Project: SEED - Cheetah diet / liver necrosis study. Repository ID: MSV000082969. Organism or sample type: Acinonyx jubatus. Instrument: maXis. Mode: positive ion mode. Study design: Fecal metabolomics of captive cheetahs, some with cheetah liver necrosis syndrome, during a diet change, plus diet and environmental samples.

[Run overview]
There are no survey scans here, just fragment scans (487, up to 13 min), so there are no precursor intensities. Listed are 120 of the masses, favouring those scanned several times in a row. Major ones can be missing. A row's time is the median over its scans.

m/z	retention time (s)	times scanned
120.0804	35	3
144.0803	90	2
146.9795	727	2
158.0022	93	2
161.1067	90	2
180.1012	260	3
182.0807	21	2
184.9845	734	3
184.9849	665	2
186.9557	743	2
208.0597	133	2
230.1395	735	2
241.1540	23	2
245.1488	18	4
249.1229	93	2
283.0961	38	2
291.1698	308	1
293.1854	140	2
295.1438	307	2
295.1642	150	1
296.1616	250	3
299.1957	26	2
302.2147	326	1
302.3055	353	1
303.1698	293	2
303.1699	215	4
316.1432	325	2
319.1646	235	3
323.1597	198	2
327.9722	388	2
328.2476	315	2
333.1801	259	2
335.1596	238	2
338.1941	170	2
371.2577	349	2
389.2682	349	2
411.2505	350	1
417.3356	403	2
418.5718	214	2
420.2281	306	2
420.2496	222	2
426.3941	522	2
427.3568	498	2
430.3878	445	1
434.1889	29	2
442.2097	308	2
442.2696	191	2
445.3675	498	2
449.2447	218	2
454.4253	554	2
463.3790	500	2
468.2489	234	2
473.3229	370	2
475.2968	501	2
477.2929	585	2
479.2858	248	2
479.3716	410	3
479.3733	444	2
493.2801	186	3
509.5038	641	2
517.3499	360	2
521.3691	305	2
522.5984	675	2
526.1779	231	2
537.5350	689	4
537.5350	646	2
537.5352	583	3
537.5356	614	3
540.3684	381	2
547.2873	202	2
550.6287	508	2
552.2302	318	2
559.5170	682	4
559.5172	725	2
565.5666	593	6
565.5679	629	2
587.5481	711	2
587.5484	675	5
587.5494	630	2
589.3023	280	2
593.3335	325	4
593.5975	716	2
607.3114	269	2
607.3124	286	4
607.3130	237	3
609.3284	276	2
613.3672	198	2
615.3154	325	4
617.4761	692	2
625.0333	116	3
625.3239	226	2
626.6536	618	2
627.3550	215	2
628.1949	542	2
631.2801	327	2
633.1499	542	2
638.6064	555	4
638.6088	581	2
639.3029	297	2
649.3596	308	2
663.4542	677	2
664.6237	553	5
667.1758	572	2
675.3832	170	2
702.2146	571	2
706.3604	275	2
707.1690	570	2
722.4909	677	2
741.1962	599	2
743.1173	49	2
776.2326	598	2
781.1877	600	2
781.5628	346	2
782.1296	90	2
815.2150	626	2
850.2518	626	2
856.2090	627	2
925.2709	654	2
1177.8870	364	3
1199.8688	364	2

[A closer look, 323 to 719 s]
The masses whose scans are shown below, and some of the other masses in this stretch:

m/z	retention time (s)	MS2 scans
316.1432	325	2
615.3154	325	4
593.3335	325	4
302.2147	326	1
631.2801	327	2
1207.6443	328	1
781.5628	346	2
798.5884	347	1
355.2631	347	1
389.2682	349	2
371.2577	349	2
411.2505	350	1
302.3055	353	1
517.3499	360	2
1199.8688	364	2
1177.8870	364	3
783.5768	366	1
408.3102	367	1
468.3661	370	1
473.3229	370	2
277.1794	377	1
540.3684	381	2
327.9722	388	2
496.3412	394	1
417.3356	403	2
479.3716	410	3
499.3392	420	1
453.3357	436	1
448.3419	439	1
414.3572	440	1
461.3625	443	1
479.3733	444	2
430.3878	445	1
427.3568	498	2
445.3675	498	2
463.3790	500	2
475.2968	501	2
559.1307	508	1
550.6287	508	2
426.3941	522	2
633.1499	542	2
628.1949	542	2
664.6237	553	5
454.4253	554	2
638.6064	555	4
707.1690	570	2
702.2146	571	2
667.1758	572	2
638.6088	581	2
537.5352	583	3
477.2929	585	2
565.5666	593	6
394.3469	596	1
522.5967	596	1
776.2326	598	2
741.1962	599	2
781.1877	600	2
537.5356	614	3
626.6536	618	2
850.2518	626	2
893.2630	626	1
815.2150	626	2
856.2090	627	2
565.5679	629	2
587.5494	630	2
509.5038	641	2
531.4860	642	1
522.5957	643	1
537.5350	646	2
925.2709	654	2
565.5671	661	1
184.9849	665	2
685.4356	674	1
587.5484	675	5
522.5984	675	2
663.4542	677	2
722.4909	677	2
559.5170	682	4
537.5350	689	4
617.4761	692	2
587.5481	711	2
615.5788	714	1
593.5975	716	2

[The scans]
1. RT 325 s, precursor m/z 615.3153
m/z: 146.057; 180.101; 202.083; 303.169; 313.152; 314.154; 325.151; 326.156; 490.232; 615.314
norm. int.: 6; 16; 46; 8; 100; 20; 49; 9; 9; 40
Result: Tentatively Urobilinogen, CCC1=C(C)C(Cc2[nH]c(Cc3[nH]c(CC4NC(=O)C(C)=C4CC)c(C)c3CCC(=O)O)c(CCC(=O)O)c2C)NC1=O (C33H44N4O6, [M+Na]+). Estimated probability 0.55. Likely class: Tetrapyrroles and derivatives.
Ranked candidates for C33H44N4O6 [M+Na]+:
  Urobilinogen, CCC1=C(C)C(Cc2[nH]c(Cc3[nH]c(CC4NC(=O)C(C)=C4CC)c(C)c3CCC(=O)O)c(CCC(=O)O)c2C)NC1=O: 0.55
  CCC1=C(C)C(Cc2[nH]c(Cc3[nH]c(CC4NC(=O)C(CC)=C4C)c(C)c3CCC(=O)O)c(CCC(=O)O)c2C)NC1=O: 0.16
  none of these: 0.29
Peaks:
  146.057 = C7H9NNaO+
  180.101 = C10H14NO2+
  202.083 = C10H13NNaO2+
  303.169 = C17H23N2O3+
  615.314 = C33H44N4NaO6+ precursor

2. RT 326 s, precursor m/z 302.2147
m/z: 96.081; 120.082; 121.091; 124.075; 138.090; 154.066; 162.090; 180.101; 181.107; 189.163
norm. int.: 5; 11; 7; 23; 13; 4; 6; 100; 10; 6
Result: Best ion formula, uncertain: C16H32NO2S+. This scan alone may not settle the call. Some main peaks are unassigned, so the spectrum may be mixed.

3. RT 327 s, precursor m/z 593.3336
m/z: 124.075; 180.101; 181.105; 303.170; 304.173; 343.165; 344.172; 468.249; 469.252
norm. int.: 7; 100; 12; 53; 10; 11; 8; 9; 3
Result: Comes out with scan 1, and together they fit one molecule, C33H44N4O6, as [M+Na]+ there and [M+H]+ here. Tentatively Urobilinogen, CCC1=C(C)C(Cc2[nH]c(Cc3[nH]c(CC4NC(=O)C(C)=C4CC)c(C)c3CCC(=O)O)c(CCC(=O)O)c2C)NC1=O (C33H44N4O6, [M+H]+). Estimated probability 0.69. Likely class: Tetrapyrroles and derivatives.
Ranked candidates for C33H44N4O6 [M+H]+:
  Urobilinogen, CCC1=C(C)C(Cc2[nH]c(Cc3[nH]c(CC4NC(=O)C(C)=C4CC)c(C)c3CCC(=O)O)c(CCC(=O)O)c2C)NC1=O: 0.69
  CCC1=C(C)C(Cc2[nH]c(Cc3[nH]c(CC4NC(=O)C(CC)=C4C)c(C)c3CCC(=O)O)c(CCC(=O)O)c2C)NC1=O: 0.06
  none of these: 0.25
Peaks:
  124.075 = C7H10NO+
  180.101 = C10H14NO2+
  303.170 = C17H23N2O3+
  343.165 = C19H23N2O4+
  468.249 = C26H34N3O5+

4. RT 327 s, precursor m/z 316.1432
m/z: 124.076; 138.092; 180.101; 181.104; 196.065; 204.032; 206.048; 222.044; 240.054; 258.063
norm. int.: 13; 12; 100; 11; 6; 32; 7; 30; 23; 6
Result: Likely calcium adduct ion: CaC13H26NO5+. Estimated probability 0.51.

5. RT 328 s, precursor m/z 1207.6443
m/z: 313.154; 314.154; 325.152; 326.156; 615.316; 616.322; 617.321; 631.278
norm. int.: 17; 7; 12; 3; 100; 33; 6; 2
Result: Comes out with scan 1, and together they fit one molecule, C33H44N4O6, as [M+Na]+ there and [2M+Na]+ here. So this ion is probably C66H88N8NaO12+.

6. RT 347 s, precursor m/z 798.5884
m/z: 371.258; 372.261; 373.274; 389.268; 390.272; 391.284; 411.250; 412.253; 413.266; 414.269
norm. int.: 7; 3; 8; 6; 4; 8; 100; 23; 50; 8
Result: [2M+NH4]+ of C24H38O4; a weak lead is 3a,7k-chenodeoxy-cholic-acid, CC(CCC(=O)O)C1CCC2C3C(=O)CC4CC(O)CCC4(C)C3CCC12C or something close to it. Estimated probability 0.55. Likely class: Steroids and steroid derivatives. This ion alone may not settle the call.
Peaks:
  371.258 = C24H35O3+
  373.274 = C24H37O3+
  389.268 = C24H37O4+
  391.284 = C24H39O4+
  411.250 = C26H35O4+
  413.266 = C26H37O4+

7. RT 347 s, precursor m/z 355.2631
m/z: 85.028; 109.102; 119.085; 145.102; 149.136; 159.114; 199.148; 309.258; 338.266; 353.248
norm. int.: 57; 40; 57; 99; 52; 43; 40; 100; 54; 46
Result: Composition C24H35O2+; not identified further. May be an in-source fragment.

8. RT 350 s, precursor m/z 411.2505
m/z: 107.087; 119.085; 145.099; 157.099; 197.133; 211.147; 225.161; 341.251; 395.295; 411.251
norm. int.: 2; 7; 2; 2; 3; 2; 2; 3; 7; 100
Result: Ion C24H36NaO4+, likely [M+Na]+ of C24H36O4; structure open. Estimated probability 0.82. Likely class: Steroids and steroid derivatives.
Ranked candidates for C24H36O4 [M+Na]+:
  3,12-Diketocholanic acid, CC(CCC(=O)O)C1CCC2C3CCC4CC(=O)CCC4(C)C3CC(=O)C12C: 0.39
  7alpha-hydroxy-3-oxochol-4-en-24-oate, CC(CCC(=O)O)C1CCC2C3C(O)CC4=CC(=O)CCC4(C)C3CCC12C: 0.16
  3,6-Diketocholanic acid, CC(CCC(=O)O)C1CCC2C3CC(=O)C4CC(=O)CCC4(C)C3CCC12C: 0.08
  CC(CCC(=O)O)C1CC(=O)C2=C3CCC4CC(O)CCC4(C)C3CCC21C: 0.05
  none of these: 0.32
Peaks:
  119.085 = C9H11+
  197.133 = C15H17+
  211.147 = C16H19+
  411.251 = C24H36NaO4+ precursor

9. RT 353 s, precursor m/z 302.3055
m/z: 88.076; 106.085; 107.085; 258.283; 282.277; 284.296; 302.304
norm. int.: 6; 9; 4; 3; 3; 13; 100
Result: Composition C18H40NO2+; not identified further. Estimated probability 1.00.
Peaks:
  107.085 = C8H11+
  302.304 = C18H40NO2+ precursor

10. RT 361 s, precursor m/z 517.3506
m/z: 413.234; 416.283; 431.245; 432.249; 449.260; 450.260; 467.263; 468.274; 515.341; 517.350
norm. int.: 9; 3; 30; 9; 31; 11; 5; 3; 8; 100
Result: Best ion formula, uncertain: C29H50NaO6+.

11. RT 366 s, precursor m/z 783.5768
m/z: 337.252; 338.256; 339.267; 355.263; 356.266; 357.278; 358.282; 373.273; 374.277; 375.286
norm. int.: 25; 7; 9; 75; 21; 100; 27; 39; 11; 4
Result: [M+H]+ of C48H78O8; a weak lead is CC(CCC(=O)O)C1CCC2C3C(O)CC4CC(OC(=O)CCC(C)C5CCC6C7C(O)CC8CC(O)CCC8(C)C7CC(O)C56C)CCC4(C)C3CCC12C or something close to it. Estimated probability 0.52.
Ranked candidates for C48H78O8 [M+H]+:
  CC(CCC(=O)O)C1CCC2C3C(O)CC4CC(OC(=O)CCC(C)C5CCC6C7C(O)CC8CC(O)CCC8(C)C7CC(O)C56C)CCC4(C)C3CCC12C: 0.38
  CC(CCC(=O)OC1CCC2(C)C(C1)CC(O)C1C2CC(O)C2(C)C(C(C)CCC(=O)O)CCC12)C1CCC2C3CCC4CC(O)CCC4(C)C3CC(O)C12C: 0.10
  CC(CCC(=O)OC1CCC2(C)C(C1)CC(O)C1C2CC(O)C2(C)C(C(C)CCC(=O)O)CCC12)C1CCC2C3C(O)CC4CC(O)CCC4(C)C3CCC12C: 0.07
  none of these: 0.45
Peaks:
  337.252 = C24H33O+
  339.267 = C24H35O+
  355.263 = C24H35O2+
  357.278 = C24H37O2+
  373.273 = C24H37O3+

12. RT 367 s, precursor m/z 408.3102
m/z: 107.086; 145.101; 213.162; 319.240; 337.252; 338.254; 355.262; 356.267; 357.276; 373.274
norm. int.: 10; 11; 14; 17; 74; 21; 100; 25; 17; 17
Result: [M+NH4]+ of C24H38O4; a weak lead is 7alpha-hydroxy-3-oxo-5beta-cholan-24-oate, CC(CCC(=O)O)C1CCC2C3C(O)CC4CC(=O)CCC4(C)C3CCC12C or something close to it. Estimated probability 0.68. Likely class: Steroids and steroid derivatives.
Ranked candidates for C24H38O4 [M+NH4]+:
  7alpha-hydroxy-3-oxo-5beta-cholan-24-oate, CC(CCC(=O)O)C1CCC2C3C(O)CC4CC(=O)CCC4(C)C3CCC12C: 0.41
  12alpha-hydroxy-3-oxo-5beta-cholan-24-oate, CC(CCC(=O)O)C1CCC2C3CCC4CC(=O)CCC4(C)C3CC(O)C12C: 0.24
  3beta-Hydroxy-11-oxo-5beta-cholan-24-oic Acid, CC(CCC(=O)O)C1CCC2C3CCC4CC(O)CCC4(C)C3C(=O)CC12C: 0.06
  CC(CCC(=O)O)C1CCC2C3CC(=O)C4CC(O)CCC4(C)C3CCC12C: 0.05
  none of these: 0.24
Peaks:
  107.086 = C8H11+
  145.101 = C11H13+
  213.162 = C16H21+
  319.240 = C24H31+
  337.252 = C24H33O+
  355.262 = C24H35O2+ loss of 2 H2O + NH3
  373.274 = C24H37O3+ loss of H2O + NH3

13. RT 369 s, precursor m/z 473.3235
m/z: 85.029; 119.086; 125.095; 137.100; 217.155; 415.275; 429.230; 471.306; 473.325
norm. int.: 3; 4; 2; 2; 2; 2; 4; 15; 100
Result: Best ion formula, uncertain: C27H46NaO5+.

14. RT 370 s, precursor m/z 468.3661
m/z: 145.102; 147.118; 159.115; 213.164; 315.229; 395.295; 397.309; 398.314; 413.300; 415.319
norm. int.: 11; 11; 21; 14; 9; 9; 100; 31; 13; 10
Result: Likely trihydroxycholestanoic acid, CC(CCCC(C)C1CCC2C3C(O)CC4CC(O)CCC4(C)C3CC(O)C12C)C(=O)O or a close isomer (C27H46O5, [M+NH4]+). Estimated probability 0.76. Likely class: Steroids and steroid derivatives. This scan alone may not settle the call.
Ranked candidates for C27H46O5 [M+NH4]+:
  trihydroxycholestanoic acid, CC(CCCC(C)C1CCC2C3C(O)CC4CC(O)CCC4(C)C3CC(O)C12C)C(=O)O: 0.10
  CCCC1C(O)C2C(CC(O)C3(C)C(C(C)CCC(=O)O)CCC23)C2(C)CCC(O)CC12: 0.06
  1beta,3alpha,7alpha-trihydroxy-5beta-cholestan-26-oic acid, CC(CCCC(C)C1CCC2C3C(O)CC4CC(O)CC(O)C4(C)C3CCC12C)C(=O)O: 0.05
  CC(CCCC(C)C1CC(O)C2C3C(O)CC4CC(O)CCC4(C)C3CCC12C)C(=O)O: 0.04
  none of these: 0.75
Peaks:
  145.102 = C11H13+
  213.164 = C16H21+
  397.309 = C27H41O2+
  415.319 = C27H43O3+ loss of 2 H2O + NH3

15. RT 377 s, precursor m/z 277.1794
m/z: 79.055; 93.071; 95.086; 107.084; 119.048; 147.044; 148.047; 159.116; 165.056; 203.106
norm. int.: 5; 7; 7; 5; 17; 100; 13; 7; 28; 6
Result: Best ion formula, uncertain: C17H25O3+. This spectrum alone may not be enough to confirm it. Estimated probability 0.69.
Peaks:
  93.071 = C7H9+
  119.048 = C8H7O+
  147.044 = C9H7O2+
  159.116 = C12H15+
  203.106 = C13H15O2+ loss of C4H10O

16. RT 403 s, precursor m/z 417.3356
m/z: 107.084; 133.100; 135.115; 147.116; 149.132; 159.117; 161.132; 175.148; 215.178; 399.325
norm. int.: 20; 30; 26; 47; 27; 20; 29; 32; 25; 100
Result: Composition C27H45O3+; not identified further. Estimated probability 1.00. Likely class: Steroids and steroid derivatives.
Peaks:
  133.100 = C10H13+
  147.116 = C11H15+
  149.132 = C11H17+
  159.117 = C12H15+
  161.132 = C12H17+
  175.148 = C13H19+
  215.178 = C16H23+
  399.325 = C27H43O2+ loss of H2O

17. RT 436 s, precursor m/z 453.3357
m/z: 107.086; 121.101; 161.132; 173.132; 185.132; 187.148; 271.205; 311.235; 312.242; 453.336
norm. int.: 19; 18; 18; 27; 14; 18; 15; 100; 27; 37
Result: Composition C30H45O3+; not identified further. Estimated probability 1.00. Likely class: Prenol lipids.
Peaks:
  107.086 = C8H11+
  121.101 = C9H13+
  161.132 = C12H17+
  173.132 = C13H17+
  185.132 = C14H17+
  187.148 = C14H19+
  271.205 = C19H27O+
  311.235 = C22H31O+
  453.336 = C30H45O3+ precursor

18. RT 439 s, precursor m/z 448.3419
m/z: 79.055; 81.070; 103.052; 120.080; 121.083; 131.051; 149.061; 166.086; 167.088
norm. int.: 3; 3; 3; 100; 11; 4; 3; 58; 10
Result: Composition C27H46NO4+; not identified further. Estimated probability 1.00. Likely class: Carboxylic acids and derivatives.
Peaks:
  120.080 = C8H10N+
  166.086 = C9H12NO2+

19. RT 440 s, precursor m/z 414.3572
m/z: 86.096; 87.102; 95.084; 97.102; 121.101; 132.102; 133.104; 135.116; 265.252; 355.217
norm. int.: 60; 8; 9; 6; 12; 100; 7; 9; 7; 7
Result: Composition C24H48NO4+; not identified further. Estimated probability 1.00. Likely class: Carboxylic acids and derivatives.
Peaks:
  86.096 = C5H12N+
  97.102 = C7H13+
  121.101 = C9H13+
  132.102 = C6H14NO2+
  135.116 = C10H15+
  265.252 = C18H33O+

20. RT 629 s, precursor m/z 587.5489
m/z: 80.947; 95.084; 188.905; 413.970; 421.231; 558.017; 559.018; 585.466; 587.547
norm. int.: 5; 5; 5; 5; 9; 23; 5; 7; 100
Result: Likely inorganic or metal-containing ion. This scan alone may not settle the call. Estimated probability 0.78.

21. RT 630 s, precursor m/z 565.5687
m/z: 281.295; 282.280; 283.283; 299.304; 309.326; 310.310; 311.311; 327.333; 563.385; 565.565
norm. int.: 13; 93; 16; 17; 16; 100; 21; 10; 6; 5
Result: Likely N-[2-(hexadecanoylamino)ethyl]octadecanamide, CCCCCCCCCCCCCCCCCC(=O)NCCNC(=O)CCCCCCCCCCCCCCC or a close isomer (C36H72N2O2, [M+H]+). Estimated probability 0.73. Likely class: Fatty Acyls.
Peaks:
  281.295 = C18H37N2+
  282.280 = C18H36NO+
  299.304 = C18H39N2O+
  309.326 = C20H41N2+
  310.310 = C20H40NO+
  565.565 = C36H73N2O2+ precursor

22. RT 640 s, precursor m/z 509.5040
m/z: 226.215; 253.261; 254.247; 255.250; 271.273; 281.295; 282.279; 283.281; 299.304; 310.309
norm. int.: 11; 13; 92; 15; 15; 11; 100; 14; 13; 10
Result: [M+H]+ of C32H64N2O2; a weak lead is N-[2-(tetradecanoylamino)ethyl]hexadecanamide, CCCCCCCCCCCCCCCC(=O)NCCNC(=O)CCCCCCCCCCCCC or something close to it. Estimated probability 0.50. Likely class: Fatty Acyls.
Peaks:
  226.215 = C14H28NO+
  254.247 = C16H32NO+
  271.273 = C16H35N2O+
  281.295 = C18H37N2+
  282.279 = C18H36NO+
  299.304 = C18H39N2O+
  310.309 = C20H40NO+

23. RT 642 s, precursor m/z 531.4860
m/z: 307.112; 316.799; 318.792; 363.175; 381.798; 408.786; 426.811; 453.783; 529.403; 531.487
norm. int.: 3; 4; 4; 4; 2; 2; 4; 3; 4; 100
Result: Appears at about the same time as scan 22, and together they fit one molecule, C32H64N2O2, as [M+H]+ there and [M+Na]+ here. The ion is then C32H64N2NaO2+.

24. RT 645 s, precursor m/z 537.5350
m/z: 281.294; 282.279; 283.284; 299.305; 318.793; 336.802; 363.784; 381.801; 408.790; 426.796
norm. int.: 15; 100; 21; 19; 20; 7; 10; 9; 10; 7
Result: [M+H]+ of C34H68N2O2; a weak lead is N-[2-(hexadecanoylamino)ethyl]hexadecanamide, CCCCCCCCCCCCCCCC(=O)NCCNC(=O)CCCCCCCCCCCCCCC or something close to it. Estimated probability 0.64. Likely class: Fatty Acyls.
Peaks:
  281.294 = C18H37N2+
  282.279 = C18H36NO+
  299.305 = C18H39N2O+

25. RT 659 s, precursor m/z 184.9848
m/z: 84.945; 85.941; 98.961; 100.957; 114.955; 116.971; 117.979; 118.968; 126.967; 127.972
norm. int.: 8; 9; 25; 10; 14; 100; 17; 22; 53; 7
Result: Likely inorganic or metal-containing ion. Estimated probability 0.80.

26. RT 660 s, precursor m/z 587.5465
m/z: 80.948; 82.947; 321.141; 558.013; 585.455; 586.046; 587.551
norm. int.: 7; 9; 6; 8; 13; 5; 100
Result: Likely inorganic or metal-containing ion. This scan alone may not settle the call. Estimated probability 0.78.

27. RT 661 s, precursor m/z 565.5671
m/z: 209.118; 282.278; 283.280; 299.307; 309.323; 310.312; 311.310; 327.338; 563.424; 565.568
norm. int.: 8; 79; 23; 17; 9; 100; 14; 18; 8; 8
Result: [M+H]+ of C36H72N2O2; a weak lead is N-[2-(hexadecanoylamino)ethyl]octadecanamide, CCCCCCCCCCCCCCCCCC(=O)NCCNC(=O)CCCCCCCCCCCCCCC or something close to it. This scan alone may not settle the call. Estimated probability 0.58.
Peaks:
  282.278 = C18H36NO+
  310.312 = C20H40NO+
  327.338 = C20H43N2O+
  565.568 = C36H73N2O2+ precursor

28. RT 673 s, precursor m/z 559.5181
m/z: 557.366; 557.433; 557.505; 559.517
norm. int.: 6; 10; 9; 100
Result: Likely inorganic or metal-containing ion. This scan alone may not settle the call. Estimated probability 0.78.

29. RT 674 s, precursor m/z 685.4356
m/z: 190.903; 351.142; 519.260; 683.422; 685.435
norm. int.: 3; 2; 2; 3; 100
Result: Composition C42H63NaO4P+; not identified further. This ion alone may not settle the call.

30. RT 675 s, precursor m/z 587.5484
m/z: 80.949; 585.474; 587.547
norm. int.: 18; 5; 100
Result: Likely inorganic or metal-containing ion. This scan alone may not settle the call. Estimated probability 0.78.

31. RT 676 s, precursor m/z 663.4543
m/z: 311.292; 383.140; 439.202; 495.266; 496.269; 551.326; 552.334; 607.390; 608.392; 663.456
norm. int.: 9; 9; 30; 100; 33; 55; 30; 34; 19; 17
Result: Level 2: Tris(2,4-di-tert-butylphenyl)phosphate | C42H63O4P | [M+H]+ | CC(C)(C)c1ccc(OP(=O)(Oc2ccc(C(C)(C)C)cc2C(C)(C)C)Oc2ccc(C(C)(C)C)cc2C(C)(C)C)c(C(C)(C)C)c1. (Organic acids and derivatives > Organic phosphoric acids and derivatives).
Peaks:
  383.140 = C22H24O4P+
  439.202 = C26H32O4P+
  495.266 = C30H40O4P+
  551.326 = C34H48O4P+
  552.334 = C34H49O4P+•
  607.390 = C38H56O4P+ loss of C4H8
  663.456 = C42H64O4P+ precursor

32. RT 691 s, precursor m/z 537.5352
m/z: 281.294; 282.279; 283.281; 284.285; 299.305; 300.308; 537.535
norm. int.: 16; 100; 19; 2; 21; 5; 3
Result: [M+H]+ of C34H68N2O2; a weak lead is N-[2-(hexadecanoylamino)ethyl]hexadecanamide, CCCCCCCCCCCCCCCC(=O)NCCNC(=O)CCCCCCCCCCCCCCC or something close to it. Estimated probability 0.68. Likely class: Fatty Acyls.
Peaks:
  281.294 = C18H37N2+
  282.279 = C18H36NO+
  299.305 = C18H39N2O+
  537.535 = C34H69N2O2+ precursor

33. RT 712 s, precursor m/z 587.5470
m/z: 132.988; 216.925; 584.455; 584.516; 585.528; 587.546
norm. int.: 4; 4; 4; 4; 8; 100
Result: Likely inorganic or metal-containing ion. Estimated probability 0.65.

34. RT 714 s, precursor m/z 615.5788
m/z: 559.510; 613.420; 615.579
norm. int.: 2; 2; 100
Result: Likely inorganic or metal-containing ion. This scan alone may not settle the call. Estimated probability 0.78.

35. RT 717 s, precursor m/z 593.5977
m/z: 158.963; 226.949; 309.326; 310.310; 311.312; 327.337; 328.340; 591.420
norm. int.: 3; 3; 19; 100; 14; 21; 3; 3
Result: Likely CCCCCCCCCCCCCCCCCC(=O)NCCNC(=O)CCCCCCCCCCCCCCCCC or a close isomer (C38H76N2O2, [M+H]+). Estimated probability 0.75. Likely class: Fatty Acyls.
Peaks:
  309.326 = C20H41N2+
  310.310 = C20H40NO+
  327.337 = C20H43N2O+

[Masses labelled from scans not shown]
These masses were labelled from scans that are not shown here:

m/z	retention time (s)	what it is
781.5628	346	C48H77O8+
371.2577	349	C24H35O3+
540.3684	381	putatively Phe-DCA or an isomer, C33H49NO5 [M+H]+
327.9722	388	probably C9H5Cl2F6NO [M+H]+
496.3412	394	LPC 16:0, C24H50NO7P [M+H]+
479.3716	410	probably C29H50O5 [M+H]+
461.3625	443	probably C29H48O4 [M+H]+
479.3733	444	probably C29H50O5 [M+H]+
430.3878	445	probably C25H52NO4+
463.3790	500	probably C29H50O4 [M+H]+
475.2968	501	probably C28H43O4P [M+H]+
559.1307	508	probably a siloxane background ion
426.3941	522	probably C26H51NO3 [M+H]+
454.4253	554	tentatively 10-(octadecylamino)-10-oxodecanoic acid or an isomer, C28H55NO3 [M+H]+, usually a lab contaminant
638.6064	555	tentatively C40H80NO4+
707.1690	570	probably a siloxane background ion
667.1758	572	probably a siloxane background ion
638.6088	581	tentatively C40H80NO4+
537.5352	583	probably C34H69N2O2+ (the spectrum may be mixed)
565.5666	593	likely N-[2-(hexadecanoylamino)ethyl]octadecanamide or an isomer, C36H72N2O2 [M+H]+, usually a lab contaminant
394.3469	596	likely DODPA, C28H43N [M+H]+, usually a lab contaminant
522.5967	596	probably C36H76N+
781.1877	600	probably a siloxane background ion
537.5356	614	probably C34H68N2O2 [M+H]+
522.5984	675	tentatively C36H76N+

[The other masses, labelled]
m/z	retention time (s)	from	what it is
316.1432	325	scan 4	probably a calcium adduct ion
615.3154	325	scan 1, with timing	probably [M+Na]+ of the molecule that gives 593.3335 (tentatively Urobilinogen)
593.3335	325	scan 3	tentatively Urobilinogen, C33H44N4O6 [M+H]+
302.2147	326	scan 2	tentatively C16H32NO2S+ (the spectrum may be mixed)
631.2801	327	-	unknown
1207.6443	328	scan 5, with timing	probably [2M+Na]+ of the molecule that gives 593.3335 (tentatively Urobilinogen)
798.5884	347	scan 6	tentatively 3a,7k-chenodeoxy-cholic-acid or an isomer, C24H38O4 [2M+NH4]+
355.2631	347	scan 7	probably C24H35O2+
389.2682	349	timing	probably [M+H]+ of the molecule that gives 411.2505 (C24H36O4)
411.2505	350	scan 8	probably C24H36O4 [M+Na]+
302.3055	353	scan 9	C18H40NO2+
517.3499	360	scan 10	tentatively C29H50NaO6+
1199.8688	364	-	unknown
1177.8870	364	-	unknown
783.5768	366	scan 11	tentatively CC(CCC(=O)O)C1CCC2C3C(O)CC4CC(OC(=O)CCC(C)C5CCC6C7C(O)CC8CC(O)CCC8(C)C7CC(O)C56C)CCC4(C)C3CCC12C or an isomer, C48H78O8 [M+H]+
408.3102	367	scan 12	tentatively 7alpha-hydroxy-3-oxo-5beta-cholan-24-oate or an isomer, C24H38O4 [M+NH4]+
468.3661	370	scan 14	likely trihydroxycholestanoic acid or an isomer, C27H46O5 [M+NH4]+
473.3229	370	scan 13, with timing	probably [M+Na]+ of the molecule that gives 468.3661 (likely trihydroxycholestanoic acid or an isomer)
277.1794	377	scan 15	tentatively C17H25O3+
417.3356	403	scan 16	C27H45O3+
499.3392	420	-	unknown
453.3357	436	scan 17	C30H45O3+
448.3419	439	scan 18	C27H46NO4+
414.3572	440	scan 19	C24H48NO4+
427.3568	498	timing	probably [M+H-2H2O]+ of the molecule that gives 463.3790 (C29H50O4)
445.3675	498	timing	probably [M+H-H2O]+ of the molecule that gives 463.3790 (C29H50O4)
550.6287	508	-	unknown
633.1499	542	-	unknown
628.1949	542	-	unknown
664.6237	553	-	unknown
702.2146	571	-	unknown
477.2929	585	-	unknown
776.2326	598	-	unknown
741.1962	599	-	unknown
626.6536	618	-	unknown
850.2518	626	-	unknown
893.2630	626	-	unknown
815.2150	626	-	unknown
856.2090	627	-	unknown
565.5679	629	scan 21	likely N-[2-(hexadecanoylamino)ethyl]octadecanamide or an isomer, C36H72N2O2 [M+H]+, usually a lab contaminant
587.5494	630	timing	probably [M+Na]+ of the molecule that gives 565.5679 (likely N-[2-(hexadecanoylamino)ethyl]octadecanamide or an isomer), usually a lab contaminant
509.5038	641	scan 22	tentatively N-[2-(tetradecanoylamino)ethyl]hexadecanamide or an isomer, C32H64N2O2 [M+H]+, usually a lab contaminant
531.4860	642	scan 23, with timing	probably [M+Na]+ of the molecule that gives 509.5038 (C32H64N2O2), usually a lab contaminant
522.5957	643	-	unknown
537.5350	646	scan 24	tentatively N-[2-(hexadecanoylamino)ethyl]hexadecanamide or an isomer, C34H68N2O2 [M+H]+, usually a lab contaminant
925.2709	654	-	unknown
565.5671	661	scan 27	tentatively N-[2-(hexadecanoylamino)ethyl]octadecanamide or an isomer, C36H72N2O2 [M+H]+, usually a lab contaminant
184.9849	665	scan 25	probably an inorganic or metal-containing ion
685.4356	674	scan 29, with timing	probably [M+Na]+ of the molecule that gives 663.4542 (putatively Tris(2,4-di-tert-butylphenyl)phosphate), usually a lab contaminant
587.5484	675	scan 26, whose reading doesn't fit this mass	unknown
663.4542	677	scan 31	putatively Tris(2,4-di-tert-butylphenyl)phosphate, C42H63O4P [M+H]+, usually a lab contaminant
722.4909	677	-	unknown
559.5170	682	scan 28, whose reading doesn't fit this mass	unknown
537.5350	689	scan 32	tentatively N-[2-(hexadecanoylamino)ethyl]hexadecanamide or an isomer, C34H68N2O2 [M+H]+, usually a lab contaminant
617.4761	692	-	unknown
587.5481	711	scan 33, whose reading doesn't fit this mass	unknown
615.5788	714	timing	probably [M+Na]+ of the molecule that gives 593.5975 (C38H76N2O2), usually a lab contaminant
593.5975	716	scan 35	likely CCCCCCCCCCCCCCCCCC(=O)NCCNC(=O)CCCCCCCCCCCCCCCCC or an isomer, C38H76N2O2 [M+H]+, usually a lab contaminant

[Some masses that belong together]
- At 325 s, 3 masses probably come from one molecule, tentatively Urobilinogen (C33H44N4O6): 593.3335 [M+H]+, 615.3154 [M+Na]+ and 1207.6443 [2M+Na]+.
- At 350 s, 2 masses probably come from one molecule, C24H36O4: 411.2505 [M+Na]+ and 389.2682 [M+H]+.
- At 370 s, 2 masses probably come from one molecule, likely trihydroxycholestanoic acid or an isomer (C27H46O5): 468.3661 [M+NH4]+ and 473.3229 [M+Na]+.
- At 500 s, 3 masses probably come from one molecule, C29H50O4: 463.3790 [M+H]+, 445.3675 [M+H-H2O]+ and 427.3568 [M+H-2H2O]+.
- At 629 s, 2 masses probably come from one molecule, likely N-[2-(hexadecanoylamino)ethyl]octadecanamide or an isomer (C36H72N2O2), usually a lab contaminant: 565.5679 [M+H]+ and 587.5494 [M+Na]+.
- At 641 s, 2 masses probably come from one molecule, tentatively N-[2-(tetradecanoylamino)ethyl]hexadecanamide or an isomer (C32H64N2O2), usually a lab contaminant: 509.5038 [M+H]+ and 531.4860 [M+Na]+.
- At 677 s, 2 masses probably come from one molecule, putatively Tris(2,4-di-tert-butylphenyl)phosphate (C42H63O4P), usually a lab contaminant: 663.4542 [M+H]+ and 685.4356 [M+Na]+.
- At 716 s, 2 masses probably come from one molecule, likely CCCCCCCCCCCCCCCCCC(=O)NCCNC(=O)CCCCCCCCCCCCCCCCC or an isomer (C38H76N2O2), usually a lab contaminant: 593.5975 [M+H]+ and 615.5788 [M+Na]+.